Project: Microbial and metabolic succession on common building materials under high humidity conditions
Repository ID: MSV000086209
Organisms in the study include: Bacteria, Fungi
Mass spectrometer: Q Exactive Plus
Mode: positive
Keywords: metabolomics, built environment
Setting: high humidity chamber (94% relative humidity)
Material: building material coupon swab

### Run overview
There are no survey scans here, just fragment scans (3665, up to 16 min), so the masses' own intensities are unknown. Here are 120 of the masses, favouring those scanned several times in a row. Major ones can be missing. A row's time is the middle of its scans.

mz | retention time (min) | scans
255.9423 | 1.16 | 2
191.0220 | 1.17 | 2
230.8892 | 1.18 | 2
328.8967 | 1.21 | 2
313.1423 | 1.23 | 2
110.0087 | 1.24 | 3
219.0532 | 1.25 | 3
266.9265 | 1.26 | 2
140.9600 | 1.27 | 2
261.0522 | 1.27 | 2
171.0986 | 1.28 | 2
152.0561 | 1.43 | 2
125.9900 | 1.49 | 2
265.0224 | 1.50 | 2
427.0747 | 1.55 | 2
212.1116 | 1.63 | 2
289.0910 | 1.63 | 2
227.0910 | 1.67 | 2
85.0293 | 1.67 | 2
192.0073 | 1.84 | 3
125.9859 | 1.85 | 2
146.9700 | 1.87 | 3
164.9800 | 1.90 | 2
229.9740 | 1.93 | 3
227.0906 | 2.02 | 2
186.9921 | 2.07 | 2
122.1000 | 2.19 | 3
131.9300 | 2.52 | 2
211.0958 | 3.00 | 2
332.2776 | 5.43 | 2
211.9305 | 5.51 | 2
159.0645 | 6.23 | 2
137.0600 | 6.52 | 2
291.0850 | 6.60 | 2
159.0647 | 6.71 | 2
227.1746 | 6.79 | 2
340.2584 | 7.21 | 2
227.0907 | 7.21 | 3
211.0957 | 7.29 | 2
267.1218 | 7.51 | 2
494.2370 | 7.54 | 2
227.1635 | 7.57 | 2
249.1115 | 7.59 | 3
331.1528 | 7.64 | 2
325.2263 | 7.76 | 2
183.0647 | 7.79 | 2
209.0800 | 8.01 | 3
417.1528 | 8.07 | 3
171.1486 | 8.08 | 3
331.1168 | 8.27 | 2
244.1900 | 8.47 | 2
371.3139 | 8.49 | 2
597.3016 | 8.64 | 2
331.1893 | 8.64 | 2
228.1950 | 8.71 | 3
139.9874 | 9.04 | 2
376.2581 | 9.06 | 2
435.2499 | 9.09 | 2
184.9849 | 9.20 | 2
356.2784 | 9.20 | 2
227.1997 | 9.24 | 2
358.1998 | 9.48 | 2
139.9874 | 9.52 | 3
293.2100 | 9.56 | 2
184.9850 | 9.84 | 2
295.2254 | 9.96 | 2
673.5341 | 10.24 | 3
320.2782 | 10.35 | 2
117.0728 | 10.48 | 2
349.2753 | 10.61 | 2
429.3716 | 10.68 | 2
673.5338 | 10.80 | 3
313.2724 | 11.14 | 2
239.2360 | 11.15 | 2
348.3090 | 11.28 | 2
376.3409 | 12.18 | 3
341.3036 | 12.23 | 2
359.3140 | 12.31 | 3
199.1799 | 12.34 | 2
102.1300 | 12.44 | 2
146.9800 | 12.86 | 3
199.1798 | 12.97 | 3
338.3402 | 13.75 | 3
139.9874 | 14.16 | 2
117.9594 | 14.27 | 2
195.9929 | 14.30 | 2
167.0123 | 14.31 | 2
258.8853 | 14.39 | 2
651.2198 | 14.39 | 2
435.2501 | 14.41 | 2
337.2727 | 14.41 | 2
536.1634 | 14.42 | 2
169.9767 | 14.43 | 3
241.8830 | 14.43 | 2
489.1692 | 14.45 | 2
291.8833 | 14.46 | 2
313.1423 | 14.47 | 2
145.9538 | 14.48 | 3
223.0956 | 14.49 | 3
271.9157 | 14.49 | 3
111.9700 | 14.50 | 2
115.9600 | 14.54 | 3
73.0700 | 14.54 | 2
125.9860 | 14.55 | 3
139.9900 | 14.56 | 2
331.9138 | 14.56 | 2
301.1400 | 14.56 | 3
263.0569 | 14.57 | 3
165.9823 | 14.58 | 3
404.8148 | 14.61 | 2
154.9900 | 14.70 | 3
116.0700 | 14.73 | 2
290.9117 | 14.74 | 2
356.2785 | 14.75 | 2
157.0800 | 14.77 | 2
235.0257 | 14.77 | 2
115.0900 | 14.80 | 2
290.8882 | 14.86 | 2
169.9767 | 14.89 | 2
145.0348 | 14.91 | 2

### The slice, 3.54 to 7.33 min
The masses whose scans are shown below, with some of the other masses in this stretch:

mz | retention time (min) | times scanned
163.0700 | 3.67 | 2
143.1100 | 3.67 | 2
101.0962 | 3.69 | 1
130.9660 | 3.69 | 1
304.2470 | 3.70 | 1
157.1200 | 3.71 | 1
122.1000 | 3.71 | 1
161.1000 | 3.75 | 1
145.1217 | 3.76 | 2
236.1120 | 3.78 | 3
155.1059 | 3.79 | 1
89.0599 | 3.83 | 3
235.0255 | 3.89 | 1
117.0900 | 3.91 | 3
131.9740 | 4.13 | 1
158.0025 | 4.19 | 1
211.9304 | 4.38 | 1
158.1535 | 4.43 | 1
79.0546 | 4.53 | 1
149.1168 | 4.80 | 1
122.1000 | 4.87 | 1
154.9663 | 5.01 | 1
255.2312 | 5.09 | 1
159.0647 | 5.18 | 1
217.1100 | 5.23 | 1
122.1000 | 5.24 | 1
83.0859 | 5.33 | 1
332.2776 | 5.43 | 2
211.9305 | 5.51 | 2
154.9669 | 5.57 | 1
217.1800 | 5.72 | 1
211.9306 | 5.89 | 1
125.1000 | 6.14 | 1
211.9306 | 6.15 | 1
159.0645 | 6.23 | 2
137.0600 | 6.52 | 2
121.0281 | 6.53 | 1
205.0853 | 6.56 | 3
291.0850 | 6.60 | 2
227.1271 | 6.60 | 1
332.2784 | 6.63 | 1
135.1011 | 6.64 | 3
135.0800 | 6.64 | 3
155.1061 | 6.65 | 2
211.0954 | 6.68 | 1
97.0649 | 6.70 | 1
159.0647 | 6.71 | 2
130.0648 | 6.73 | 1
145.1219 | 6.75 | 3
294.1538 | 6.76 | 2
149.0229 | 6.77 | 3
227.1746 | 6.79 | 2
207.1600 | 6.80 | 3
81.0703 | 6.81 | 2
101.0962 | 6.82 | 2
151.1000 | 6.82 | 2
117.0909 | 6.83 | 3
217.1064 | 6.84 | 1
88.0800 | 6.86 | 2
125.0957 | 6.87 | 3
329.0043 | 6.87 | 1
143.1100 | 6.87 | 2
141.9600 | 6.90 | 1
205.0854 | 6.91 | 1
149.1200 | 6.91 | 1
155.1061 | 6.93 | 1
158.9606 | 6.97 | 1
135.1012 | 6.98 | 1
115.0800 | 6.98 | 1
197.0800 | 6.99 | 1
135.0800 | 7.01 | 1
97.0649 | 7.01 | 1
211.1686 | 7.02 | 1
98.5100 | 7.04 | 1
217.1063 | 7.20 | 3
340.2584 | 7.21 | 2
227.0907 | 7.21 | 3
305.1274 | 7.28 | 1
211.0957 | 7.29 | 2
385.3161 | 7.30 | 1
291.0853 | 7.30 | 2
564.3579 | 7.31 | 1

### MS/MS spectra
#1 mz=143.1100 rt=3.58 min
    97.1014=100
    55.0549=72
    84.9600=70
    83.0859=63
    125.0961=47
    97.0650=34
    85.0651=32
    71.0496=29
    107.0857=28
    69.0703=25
No confident match or formula.

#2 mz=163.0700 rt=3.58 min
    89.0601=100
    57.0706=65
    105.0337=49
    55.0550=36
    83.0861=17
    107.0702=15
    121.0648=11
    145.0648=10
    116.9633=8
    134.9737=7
By mass alone: 107.0702 C4H11O3+, 89.0601 C4H9O2+. Often a marker: 89.0601 (polyethylene glycol unit); isomers are possible.

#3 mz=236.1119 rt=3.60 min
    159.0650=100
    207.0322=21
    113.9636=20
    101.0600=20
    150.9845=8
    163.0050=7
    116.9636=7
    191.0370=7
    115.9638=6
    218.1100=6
Tentatively triacetin, CC(=O)OCC(COC(C)=O)OC(C)=O (C9H14O6, [M+NH4]+).
Peaks: 101.0600 C5H9O2+ | 159.0650 C7H11O4+ (loss of C2H7NO2)
Ranked candidates for C9H14O6 [M+NH4]+: 0.57 triacetin, CC(=O)OCC(COC(C)=O)OC(C)=O | 0.08 1,1-diacetyloxypropan-2-yl acetate, CC(=O)OC(C)C(OC(C)=O)OC(C)=O | 0.35 something else

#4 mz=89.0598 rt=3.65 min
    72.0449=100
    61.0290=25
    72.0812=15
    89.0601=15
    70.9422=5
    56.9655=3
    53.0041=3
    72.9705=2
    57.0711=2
Ion formula C4H9O2+; adduct and structure open. This scan alone may not settle the call. Much of the strong signal is not assigned to this ion.

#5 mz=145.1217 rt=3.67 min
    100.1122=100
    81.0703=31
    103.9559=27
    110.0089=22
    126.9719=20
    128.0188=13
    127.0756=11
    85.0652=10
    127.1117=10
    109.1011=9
C8H17O2+; most likely C8H16O2 as [M+H]+. No structure assigned. Much of the strong signal is not assigned to this ion.

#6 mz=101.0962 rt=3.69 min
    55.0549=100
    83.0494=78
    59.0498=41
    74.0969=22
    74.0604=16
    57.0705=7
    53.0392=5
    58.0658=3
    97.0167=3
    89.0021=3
C6H13O+; most likely C6H12O as [M+H]+. No structure assigned.
Peaks: 53.0392 C4H5+ | 55.0549 C4H7+ (loss of C2H6O) | 57.0705 C4H9+ (loss of C2H4O) | 59.0498 C3H7O+ (loss of C3H6)
Ranked candidates for C6H12O [M+H]+: 0.46 Methyl isobutyl ketone, CC(=O)CC(C)C | 0.54 something else

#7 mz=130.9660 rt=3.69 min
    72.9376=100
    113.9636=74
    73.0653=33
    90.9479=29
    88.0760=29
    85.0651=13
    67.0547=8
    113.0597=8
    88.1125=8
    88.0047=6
Reads as iron adduct ion (FeC2H5NO2+).

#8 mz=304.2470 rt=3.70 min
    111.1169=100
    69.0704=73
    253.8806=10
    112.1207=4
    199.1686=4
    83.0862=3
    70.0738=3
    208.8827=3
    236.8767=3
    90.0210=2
Tentatively 2,2,4-Trimethyl-1,3-pentadienol diisobutyrate, CC(C)C(=O)OCC(C)(C)C(OC(=O)C(C)C)C(C)C (C16H30O4, [M+NH4]+). Likely class: Carboxylic acids and derivatives.
Peaks: 69.0704 C5H9+ | 111.1169 C8H15+
Ranked candidates for C16H30O4 [M+NH4]+: 0.65 2,2,4-Trimethyl-1,3-pentadienol diisobutyrate, CC(C)C(=O)OCC(C)(C)C(OC(=O)C(C)C)C(C)C | 0.04 (3-butanoyloxy-2,2,4-trimethylpentyl) butanoate, CCCC(=O)OCC(C)(C)C(OC(=O)CCC)C(C)C | 0.31 something else

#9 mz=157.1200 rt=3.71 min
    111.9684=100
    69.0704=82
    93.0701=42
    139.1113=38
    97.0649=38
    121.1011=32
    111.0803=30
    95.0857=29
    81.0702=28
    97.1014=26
Ion formula C9H17O2+; adduct and structure open.
Peaks: 69.0704 C5H9+ (loss of C4H8O2) | 81.0702 C6H9+ (loss of C3H8O2) | 93.0701 C7H9+ | 95.0857 C7H11+ (loss of C2H6O2) | 97.0649 C6H9O+ (loss of C3H8O) | 97.1014 C7H13+ (loss of C2H4O2) | 111.0803 C7H11O+ (loss of C2H6O) | 121.1011 C9H13+ (loss of 2 H2O) | 139.1113 C9H15O+ (loss of H2O)

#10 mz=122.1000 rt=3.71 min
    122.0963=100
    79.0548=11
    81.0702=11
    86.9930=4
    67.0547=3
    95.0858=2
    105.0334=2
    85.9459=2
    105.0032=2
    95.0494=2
Unassigned.

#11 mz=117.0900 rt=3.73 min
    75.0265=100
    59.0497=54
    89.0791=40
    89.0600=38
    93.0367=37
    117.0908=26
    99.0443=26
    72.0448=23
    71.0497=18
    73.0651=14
Ion formula C6H13O2+; adduct and structure open. Much of the strong signal is not assigned to this ion.

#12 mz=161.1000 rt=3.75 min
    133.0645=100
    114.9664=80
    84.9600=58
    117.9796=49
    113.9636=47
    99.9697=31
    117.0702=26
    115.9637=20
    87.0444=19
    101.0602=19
No confident match or formula.

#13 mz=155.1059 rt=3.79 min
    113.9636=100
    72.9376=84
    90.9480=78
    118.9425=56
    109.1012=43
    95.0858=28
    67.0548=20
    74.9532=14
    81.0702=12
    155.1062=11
C9H15O2+; most likely C9H14O2 as [M+H]+. No structure assigned. Much of the strong signal is not assigned to this ion.

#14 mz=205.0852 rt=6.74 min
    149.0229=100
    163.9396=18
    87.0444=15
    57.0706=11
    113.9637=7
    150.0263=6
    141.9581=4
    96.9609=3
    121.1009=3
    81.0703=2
Tentatively Monobutyl phthalate, CCCCOC(=O)c1ccccc1C(=O)O (C12H14O4, [M+H-H2O]+).
Peaks: 57.0706 C4H9+ | 87.0444 C4H7O2+ | 149.0229 C8H5O3+ (loss of C4H8)
Ranked candidates for C12H14O4 [M+H-H2O]+: 0.65 Monobutyl phthalate, CCCCOC(=O)c1ccccc1C(=O)O | 0.35 something else

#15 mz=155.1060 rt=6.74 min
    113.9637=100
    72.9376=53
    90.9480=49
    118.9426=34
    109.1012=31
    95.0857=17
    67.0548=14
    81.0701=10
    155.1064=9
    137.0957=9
C9H15O2+; most likely C9H14O2 as [M+H]+. No structure assigned. Much of the strong signal is not assigned to this ion.

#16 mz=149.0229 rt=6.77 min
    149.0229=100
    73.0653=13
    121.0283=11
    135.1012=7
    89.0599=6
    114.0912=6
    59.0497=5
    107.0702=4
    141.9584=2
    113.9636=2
Tentative composition C8H5O3+. Possibly formed in the source.

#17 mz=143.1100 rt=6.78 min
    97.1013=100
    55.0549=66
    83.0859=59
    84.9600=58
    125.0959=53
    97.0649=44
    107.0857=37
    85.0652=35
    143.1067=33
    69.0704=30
Unassigned.

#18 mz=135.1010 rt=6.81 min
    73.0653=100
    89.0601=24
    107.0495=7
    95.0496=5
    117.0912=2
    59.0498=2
[M+H]+ of C6H14O3, probably 2-(2-Ethoxyethoxy)ethanol, CCOCCOCCO. Likely class: Organooxygen compounds.
Peaks: 73.0653 C4H9O+ (loss of C2H6O2) | 89.0601 C4H9O2+ (loss of C2H6O)
Ranked candidates for C6H14O3 [M+H]+: 0.80 2-(2-Ethoxyethoxy)ethanol, CCOCCOCCO | 0.20 something else

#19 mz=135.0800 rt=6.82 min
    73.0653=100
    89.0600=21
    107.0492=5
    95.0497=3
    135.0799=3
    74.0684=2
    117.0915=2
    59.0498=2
Ion formula C9H11O+; adduct and structure open.

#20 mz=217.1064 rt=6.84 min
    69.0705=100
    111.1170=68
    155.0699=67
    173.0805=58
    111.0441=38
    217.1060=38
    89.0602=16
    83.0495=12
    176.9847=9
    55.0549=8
C10H17O5+; most likely C10H16O5 as [M+H]+. No structure assigned.
Peaks: 55.0549 C4H7+ | 69.0705 C5H9+ | 83.0495 C5H7O+ | 89.0602 C4H9O2+ | 111.0441 C6H7O2+ | 111.1170 C8H15+ | 155.0699 C8H11O3+ (loss of C2H6O2) | 173.0805 C8H13O4+ (loss of C2H4O) | 217.1060 C10H17O5+ (precursor)

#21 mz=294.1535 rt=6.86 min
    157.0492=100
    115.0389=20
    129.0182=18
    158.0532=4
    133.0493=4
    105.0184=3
[M+NH4]+ of C12H20O7, probably Triethyl citrate, CCOC(=O)CC(O)(CC(=O)OCC)C(=O)OCC. Likely class: Carboxylic acids and derivatives.
Peaks: 115.0389 C5H7O3+ | 129.0182 C5H5O4+ | 157.0492 C7H9O4+
Ranked candidates for C12H20O7 [M+NH4]+: 0.88 Triethyl citrate, CCOC(=O)CC(O)(CC(=O)OCC)C(=O)OCC | 0.12 something else

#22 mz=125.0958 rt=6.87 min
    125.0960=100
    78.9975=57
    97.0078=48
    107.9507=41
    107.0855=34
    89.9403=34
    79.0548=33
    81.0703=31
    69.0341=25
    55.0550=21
Ion formula C8H13O+; adduct and structure open. This scan alone may not settle the call.
Peaks: 55.0550 C4H7+ (loss of C4H6O) | 69.0341 C4H5O+ (loss of C4H8) | 79.0548 C6H7+ (loss of C2H6O) | 81.0703 C6H9+ (loss of C2H4O) | 107.0855 C8H11+ (loss of H2O) | 125.0960 C8H13O+ (precursor)

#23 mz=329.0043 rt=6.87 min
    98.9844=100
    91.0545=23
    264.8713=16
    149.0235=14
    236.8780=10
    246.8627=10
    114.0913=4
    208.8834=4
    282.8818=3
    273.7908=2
By mass alone: 91.0545 C7H7+. Often a marker: 91.0545 (benzyl or tropylium); isomers are possible. Ranked ion formulas (unconfirmed): C12H10O9P+, score 0.45.

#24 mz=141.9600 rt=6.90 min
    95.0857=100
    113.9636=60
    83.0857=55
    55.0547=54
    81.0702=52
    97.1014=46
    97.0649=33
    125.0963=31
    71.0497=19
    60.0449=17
Not annotated.

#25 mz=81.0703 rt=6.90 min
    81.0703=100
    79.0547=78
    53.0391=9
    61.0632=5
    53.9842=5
Ion formula C6H9+; adduct and structure open. This scan alone may not settle the call.

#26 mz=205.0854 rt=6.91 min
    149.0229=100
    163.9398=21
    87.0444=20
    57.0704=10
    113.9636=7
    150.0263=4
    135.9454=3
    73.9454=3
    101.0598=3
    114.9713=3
Tentatively Monobutyl phthalate, CCCCOC(=O)c1ccccc1C(=O)O (C12H14O4, [M+H-H2O]+).
Peaks: 57.0704 C4H9+ | 87.0444 C4H7O2+ | 149.0229 C8H5O3+ (loss of C4H8)
Ranked candidates for C12H14O4 [M+H-H2O]+: 0.64 Monobutyl phthalate, CCCCOC(=O)c1ccccc1C(=O)O | 0.36 something else

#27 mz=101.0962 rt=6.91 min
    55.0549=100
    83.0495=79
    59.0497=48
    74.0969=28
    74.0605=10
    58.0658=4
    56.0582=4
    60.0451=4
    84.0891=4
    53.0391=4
C6H13O+; most likely C6H12O as [M+H]+. No structure assigned.
Peaks: 55.0549 C4H7+ (loss of C2H6O) | 59.0497 C3H7O+ (loss of C3H6)
Ranked candidates for C6H12O [M+H]+: 0.46 Methyl isobutyl ketone, CC(=O)CC(C)C | 0.54 something else

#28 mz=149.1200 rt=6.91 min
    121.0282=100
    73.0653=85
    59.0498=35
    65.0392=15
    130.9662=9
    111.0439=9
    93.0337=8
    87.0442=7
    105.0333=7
Unassigned.

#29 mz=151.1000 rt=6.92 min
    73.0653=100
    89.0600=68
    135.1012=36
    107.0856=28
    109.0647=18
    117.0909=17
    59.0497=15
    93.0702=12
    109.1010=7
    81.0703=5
By mass alone: 109.1010 C8H13+, 107.0856 C8H11+, 93.0702 C7H9+, 81.0703 C6H9+.

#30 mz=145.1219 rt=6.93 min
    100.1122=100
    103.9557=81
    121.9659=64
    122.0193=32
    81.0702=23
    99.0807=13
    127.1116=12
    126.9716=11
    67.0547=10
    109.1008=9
C8H17O2+; most likely C8H16O2 as [M+H]+. No structure assigned. Much of the strong signal is not assigned to this ion.

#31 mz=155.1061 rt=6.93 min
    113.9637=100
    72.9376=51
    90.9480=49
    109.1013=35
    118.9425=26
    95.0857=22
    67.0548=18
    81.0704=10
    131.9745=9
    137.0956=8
C9H15O2+; most likely C9H14O2 as [M+H]+. No structure assigned. Much of the strong signal is not assigned to this ion.

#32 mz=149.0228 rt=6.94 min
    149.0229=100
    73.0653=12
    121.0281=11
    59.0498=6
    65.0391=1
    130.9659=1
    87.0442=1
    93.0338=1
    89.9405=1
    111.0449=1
Ion formula C8H5O3+; adduct and structure open. Possibly formed in the source.

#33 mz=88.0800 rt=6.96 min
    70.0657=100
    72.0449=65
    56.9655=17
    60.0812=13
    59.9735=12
Not annotated.

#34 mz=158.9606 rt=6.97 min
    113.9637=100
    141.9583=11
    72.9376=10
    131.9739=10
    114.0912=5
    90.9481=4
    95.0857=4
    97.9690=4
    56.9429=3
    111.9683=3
Likely inorganic or metal-containing ion.

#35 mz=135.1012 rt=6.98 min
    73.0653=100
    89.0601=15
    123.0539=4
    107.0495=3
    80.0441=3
[M+H]+ of C6H14O3, probably 2-(2-Ethoxyethoxy)ethanol, CCOCCOCCO. Likely class: Organooxygen compounds.
Peaks: 73.0653 C4H9O+ (loss of C2H6O2) | 89.0601 C4H9O2+ (loss of C2H6O)
Ranked candidates for C6H14O3 [M+H]+: 0.80 2-(2-Ethoxyethoxy)ethanol, CCOCCOCCO | 0.20 something else

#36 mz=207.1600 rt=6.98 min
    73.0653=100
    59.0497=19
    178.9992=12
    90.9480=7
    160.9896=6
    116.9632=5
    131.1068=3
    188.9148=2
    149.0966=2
By mass alone: 59.0497 C3H7O+. Ranked ion formulas (unconfirmed): C10H23O4+, score 0.30.

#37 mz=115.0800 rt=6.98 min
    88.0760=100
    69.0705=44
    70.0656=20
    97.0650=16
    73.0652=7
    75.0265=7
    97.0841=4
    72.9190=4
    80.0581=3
Unassigned.

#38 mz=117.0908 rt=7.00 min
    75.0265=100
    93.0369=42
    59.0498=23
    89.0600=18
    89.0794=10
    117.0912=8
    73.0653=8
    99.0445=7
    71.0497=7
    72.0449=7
C6H13O2+; most likely C6H12O2 as [M+H]+. No structure assigned. Much of the strong signal is not assigned to this ion.

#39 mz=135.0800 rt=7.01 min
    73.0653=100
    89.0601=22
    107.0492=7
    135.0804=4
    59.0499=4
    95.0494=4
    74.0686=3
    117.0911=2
Ion formula C9H11O+; adduct and structure open.

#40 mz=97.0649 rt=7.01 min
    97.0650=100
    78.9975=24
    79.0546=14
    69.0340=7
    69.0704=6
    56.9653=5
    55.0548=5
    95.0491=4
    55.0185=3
Tentative composition C6H9O+. Possibly formed in the source.
Peaks: 55.0185 C3H3O+ (loss of C3H6) | 55.0548 C4H7+ (loss of C2H2O) | 69.0340 C4H5O+ (loss of C2H4) | 69.0704 C5H9+ (loss of CO) | 79.0546 C6H7+ (loss of H2O) | 97.0650 C6H9O+ (precursor)

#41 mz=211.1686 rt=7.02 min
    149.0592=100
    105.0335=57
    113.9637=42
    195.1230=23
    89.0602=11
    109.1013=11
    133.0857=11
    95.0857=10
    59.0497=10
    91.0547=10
C13H23O2+; most likely C13H22O2 as [M+H]+. No structure assigned. Much of the strong signal is not assigned to this ion.

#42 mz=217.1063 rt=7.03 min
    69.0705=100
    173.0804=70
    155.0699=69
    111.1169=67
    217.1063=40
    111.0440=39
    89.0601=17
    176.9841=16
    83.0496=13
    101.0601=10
C10H17O5+; most likely C10H16O5 as [M+H]+. No structure assigned.
Peaks: 69.0705 C5H9+ | 83.0496 C5H7O+ | 89.0601 C4H9O2+ | 101.0601 C5H9O2+ | 111.0440 C6H7O2+ | 111.1169 C8H15+ | 155.0699 C8H11O3+ (loss of C2H6O2) | 173.0804 C8H13O4+ (loss of C2H4O) | 217.1063 C10H17O5+ (precursor)

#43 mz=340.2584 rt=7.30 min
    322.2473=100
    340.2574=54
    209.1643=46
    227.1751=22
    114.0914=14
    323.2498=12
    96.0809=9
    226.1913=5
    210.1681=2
Ion formula C18H34N3O3+; adduct and structure open. Likely class: Lactams.
Peaks: 96.0809 C6H10N+ | 114.0914 C6H12NO+ | 209.1643 C12H21N2O+ | 226.1913 C12H24N3O+ | 227.1751 C12H23N2O2+ | 322.2473 C18H32N3O2+ (loss of H2O) | 340.2574 C18H34N3O3+ (precursor)

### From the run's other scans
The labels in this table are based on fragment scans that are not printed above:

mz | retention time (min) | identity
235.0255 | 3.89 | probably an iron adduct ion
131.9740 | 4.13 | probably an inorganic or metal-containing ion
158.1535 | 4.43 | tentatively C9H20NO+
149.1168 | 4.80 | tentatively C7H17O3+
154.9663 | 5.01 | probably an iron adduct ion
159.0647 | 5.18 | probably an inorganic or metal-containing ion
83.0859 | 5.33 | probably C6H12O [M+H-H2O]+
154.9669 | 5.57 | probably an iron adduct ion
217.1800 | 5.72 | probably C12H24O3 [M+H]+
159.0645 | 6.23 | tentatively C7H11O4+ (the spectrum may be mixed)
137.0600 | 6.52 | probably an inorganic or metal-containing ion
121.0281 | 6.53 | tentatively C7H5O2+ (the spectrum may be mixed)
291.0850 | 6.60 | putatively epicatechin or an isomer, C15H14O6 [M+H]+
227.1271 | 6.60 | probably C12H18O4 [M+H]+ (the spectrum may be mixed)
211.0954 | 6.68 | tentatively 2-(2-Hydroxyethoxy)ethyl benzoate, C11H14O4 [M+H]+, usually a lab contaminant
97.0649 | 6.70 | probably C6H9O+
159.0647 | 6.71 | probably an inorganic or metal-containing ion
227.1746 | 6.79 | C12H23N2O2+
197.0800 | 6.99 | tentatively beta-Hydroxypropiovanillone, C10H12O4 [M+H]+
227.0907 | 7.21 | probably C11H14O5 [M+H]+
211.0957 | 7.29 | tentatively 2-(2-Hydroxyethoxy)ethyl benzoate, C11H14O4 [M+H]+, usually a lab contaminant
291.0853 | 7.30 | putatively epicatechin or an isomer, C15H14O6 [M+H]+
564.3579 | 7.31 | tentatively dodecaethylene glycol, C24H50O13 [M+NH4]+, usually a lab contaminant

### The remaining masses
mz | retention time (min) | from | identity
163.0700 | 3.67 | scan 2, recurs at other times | unknown (perhaps background, or a peak's tail)
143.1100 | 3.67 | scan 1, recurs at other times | unknown (perhaps background, or a peak's tail)
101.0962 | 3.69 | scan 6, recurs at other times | probably C6H12O [M+H]+ (perhaps background, or a peak's tail)
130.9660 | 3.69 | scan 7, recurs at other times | probably an iron adduct ion (perhaps background, or a peak's tail)
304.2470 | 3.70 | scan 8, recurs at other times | tentatively 2,2,4-Trimethyl-1,3-pentadienol diisobutyrate, C16H30O4 [M+NH4]+, usually a lab contaminant (perhaps background, or a peak's tail)
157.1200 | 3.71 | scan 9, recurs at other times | C9H17O2+ (perhaps background, or a peak's tail)
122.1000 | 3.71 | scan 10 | unknown
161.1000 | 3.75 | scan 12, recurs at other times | unknown (perhaps background, or a peak's tail)
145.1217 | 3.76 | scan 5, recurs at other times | probably C8H16O2 [M+H]+ (the spectrum may be mixed) (perhaps background, or a peak's tail)
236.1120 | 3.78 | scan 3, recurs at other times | tentatively triacetin, C9H14O6 [M+NH4]+ (perhaps background, or a peak's tail)
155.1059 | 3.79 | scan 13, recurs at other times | probably C9H14O2 [M+H]+ (the spectrum may be mixed) (perhaps background, or a peak's tail)
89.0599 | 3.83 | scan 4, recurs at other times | probably C4H9O2+ (the spectrum may be mixed) (perhaps background, or a peak's tail)
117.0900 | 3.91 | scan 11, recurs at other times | probably C6H13O2+ (the spectrum may be mixed) (perhaps background, or a peak's tail)
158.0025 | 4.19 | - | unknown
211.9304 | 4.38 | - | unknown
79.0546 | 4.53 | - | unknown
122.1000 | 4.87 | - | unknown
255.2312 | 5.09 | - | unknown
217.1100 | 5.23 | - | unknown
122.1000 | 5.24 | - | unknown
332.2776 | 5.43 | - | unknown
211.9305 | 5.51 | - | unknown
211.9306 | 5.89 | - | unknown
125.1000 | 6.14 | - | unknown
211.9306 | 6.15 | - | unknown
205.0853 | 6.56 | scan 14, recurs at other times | tentatively Monobutyl phthalate, C12H14O4 [M+H-H2O]+, usually a lab contaminant (perhaps background, or a peak's tail)
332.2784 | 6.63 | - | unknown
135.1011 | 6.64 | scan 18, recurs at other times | likely 2-(2-Ethoxyethoxy)ethanol, C6H14O3 [M+H]+, usually a lab contaminant (perhaps background, or a peak's tail)
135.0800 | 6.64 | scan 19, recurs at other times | probably C9H11O+ (perhaps background, or a peak's tail)
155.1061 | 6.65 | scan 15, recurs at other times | probably C9H14O2 [M+H]+ (the spectrum may be mixed) (perhaps background, or a peak's tail)
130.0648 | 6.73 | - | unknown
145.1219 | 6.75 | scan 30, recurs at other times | probably C8H16O2 [M+H]+ (the spectrum may be mixed) (perhaps background, or a peak's tail)
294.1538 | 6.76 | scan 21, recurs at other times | likely Triethyl citrate, C12H20O7 [M+NH4]+, usually a lab contaminant (perhaps background, or a peak's tail)
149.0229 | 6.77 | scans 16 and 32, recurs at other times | tentatively C8H5O3+ (perhaps background, or a peak's tail)
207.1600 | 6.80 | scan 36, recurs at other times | unknown (perhaps background, or a peak's tail)
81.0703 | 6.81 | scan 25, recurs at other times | probably C6H9+ (perhaps background, or a peak's tail)
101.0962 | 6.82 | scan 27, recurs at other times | probably C6H12O [M+H]+ (perhaps background, or a peak's tail)
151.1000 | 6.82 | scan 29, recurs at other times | unknown (perhaps background, or a peak's tail)
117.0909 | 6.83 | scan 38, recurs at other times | probably C6H12O2 [M+H]+ (the spectrum may be mixed) (perhaps background, or a peak's tail)
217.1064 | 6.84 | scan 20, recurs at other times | probably C10H16O5 [M+H]+ (perhaps background, or a peak's tail)
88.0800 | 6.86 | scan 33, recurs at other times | unknown (perhaps background, or a peak's tail)
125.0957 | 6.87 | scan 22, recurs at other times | probably C8H13O+ (perhaps background, or a peak's tail)
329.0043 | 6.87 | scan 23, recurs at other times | unknown (perhaps background, or a peak's tail)
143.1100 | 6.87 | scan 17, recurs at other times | unknown (perhaps background, or a peak's tail)
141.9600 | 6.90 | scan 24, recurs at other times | unknown (perhaps background, or a peak's tail)
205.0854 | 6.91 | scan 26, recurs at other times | tentatively Monobutyl phthalate, C12H14O4 [M+H-H2O]+, usually a lab contaminant (perhaps background, or a peak's tail)
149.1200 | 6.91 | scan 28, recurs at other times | unknown (perhaps background, or a peak's tail)
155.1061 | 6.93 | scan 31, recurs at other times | probably C9H14O2 [M+H]+ (the spectrum may be mixed) (perhaps background, or a peak's tail)
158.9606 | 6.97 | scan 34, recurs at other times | probably an inorganic or metal-containing ion (perhaps background, or a peak's tail)
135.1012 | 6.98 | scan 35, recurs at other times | likely 2-(2-Ethoxyethoxy)ethanol, C6H14O3 [M+H]+, usually a lab contaminant (perhaps background, or a peak's tail)
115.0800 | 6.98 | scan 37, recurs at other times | unknown (perhaps background, or a peak's tail)
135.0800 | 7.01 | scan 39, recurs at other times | probably C9H11O+ (perhaps background, or a peak's tail)
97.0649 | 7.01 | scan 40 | tentatively C6H9O+
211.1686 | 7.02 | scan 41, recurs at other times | probably C13H22O2 [M+H]+ (the spectrum may be mixed) (perhaps background, or a peak's tail)
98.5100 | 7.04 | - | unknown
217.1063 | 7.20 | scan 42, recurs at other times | probably C10H16O5 [M+H]+ (perhaps background, or a peak's tail)
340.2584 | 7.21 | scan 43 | C18H34N3O3+
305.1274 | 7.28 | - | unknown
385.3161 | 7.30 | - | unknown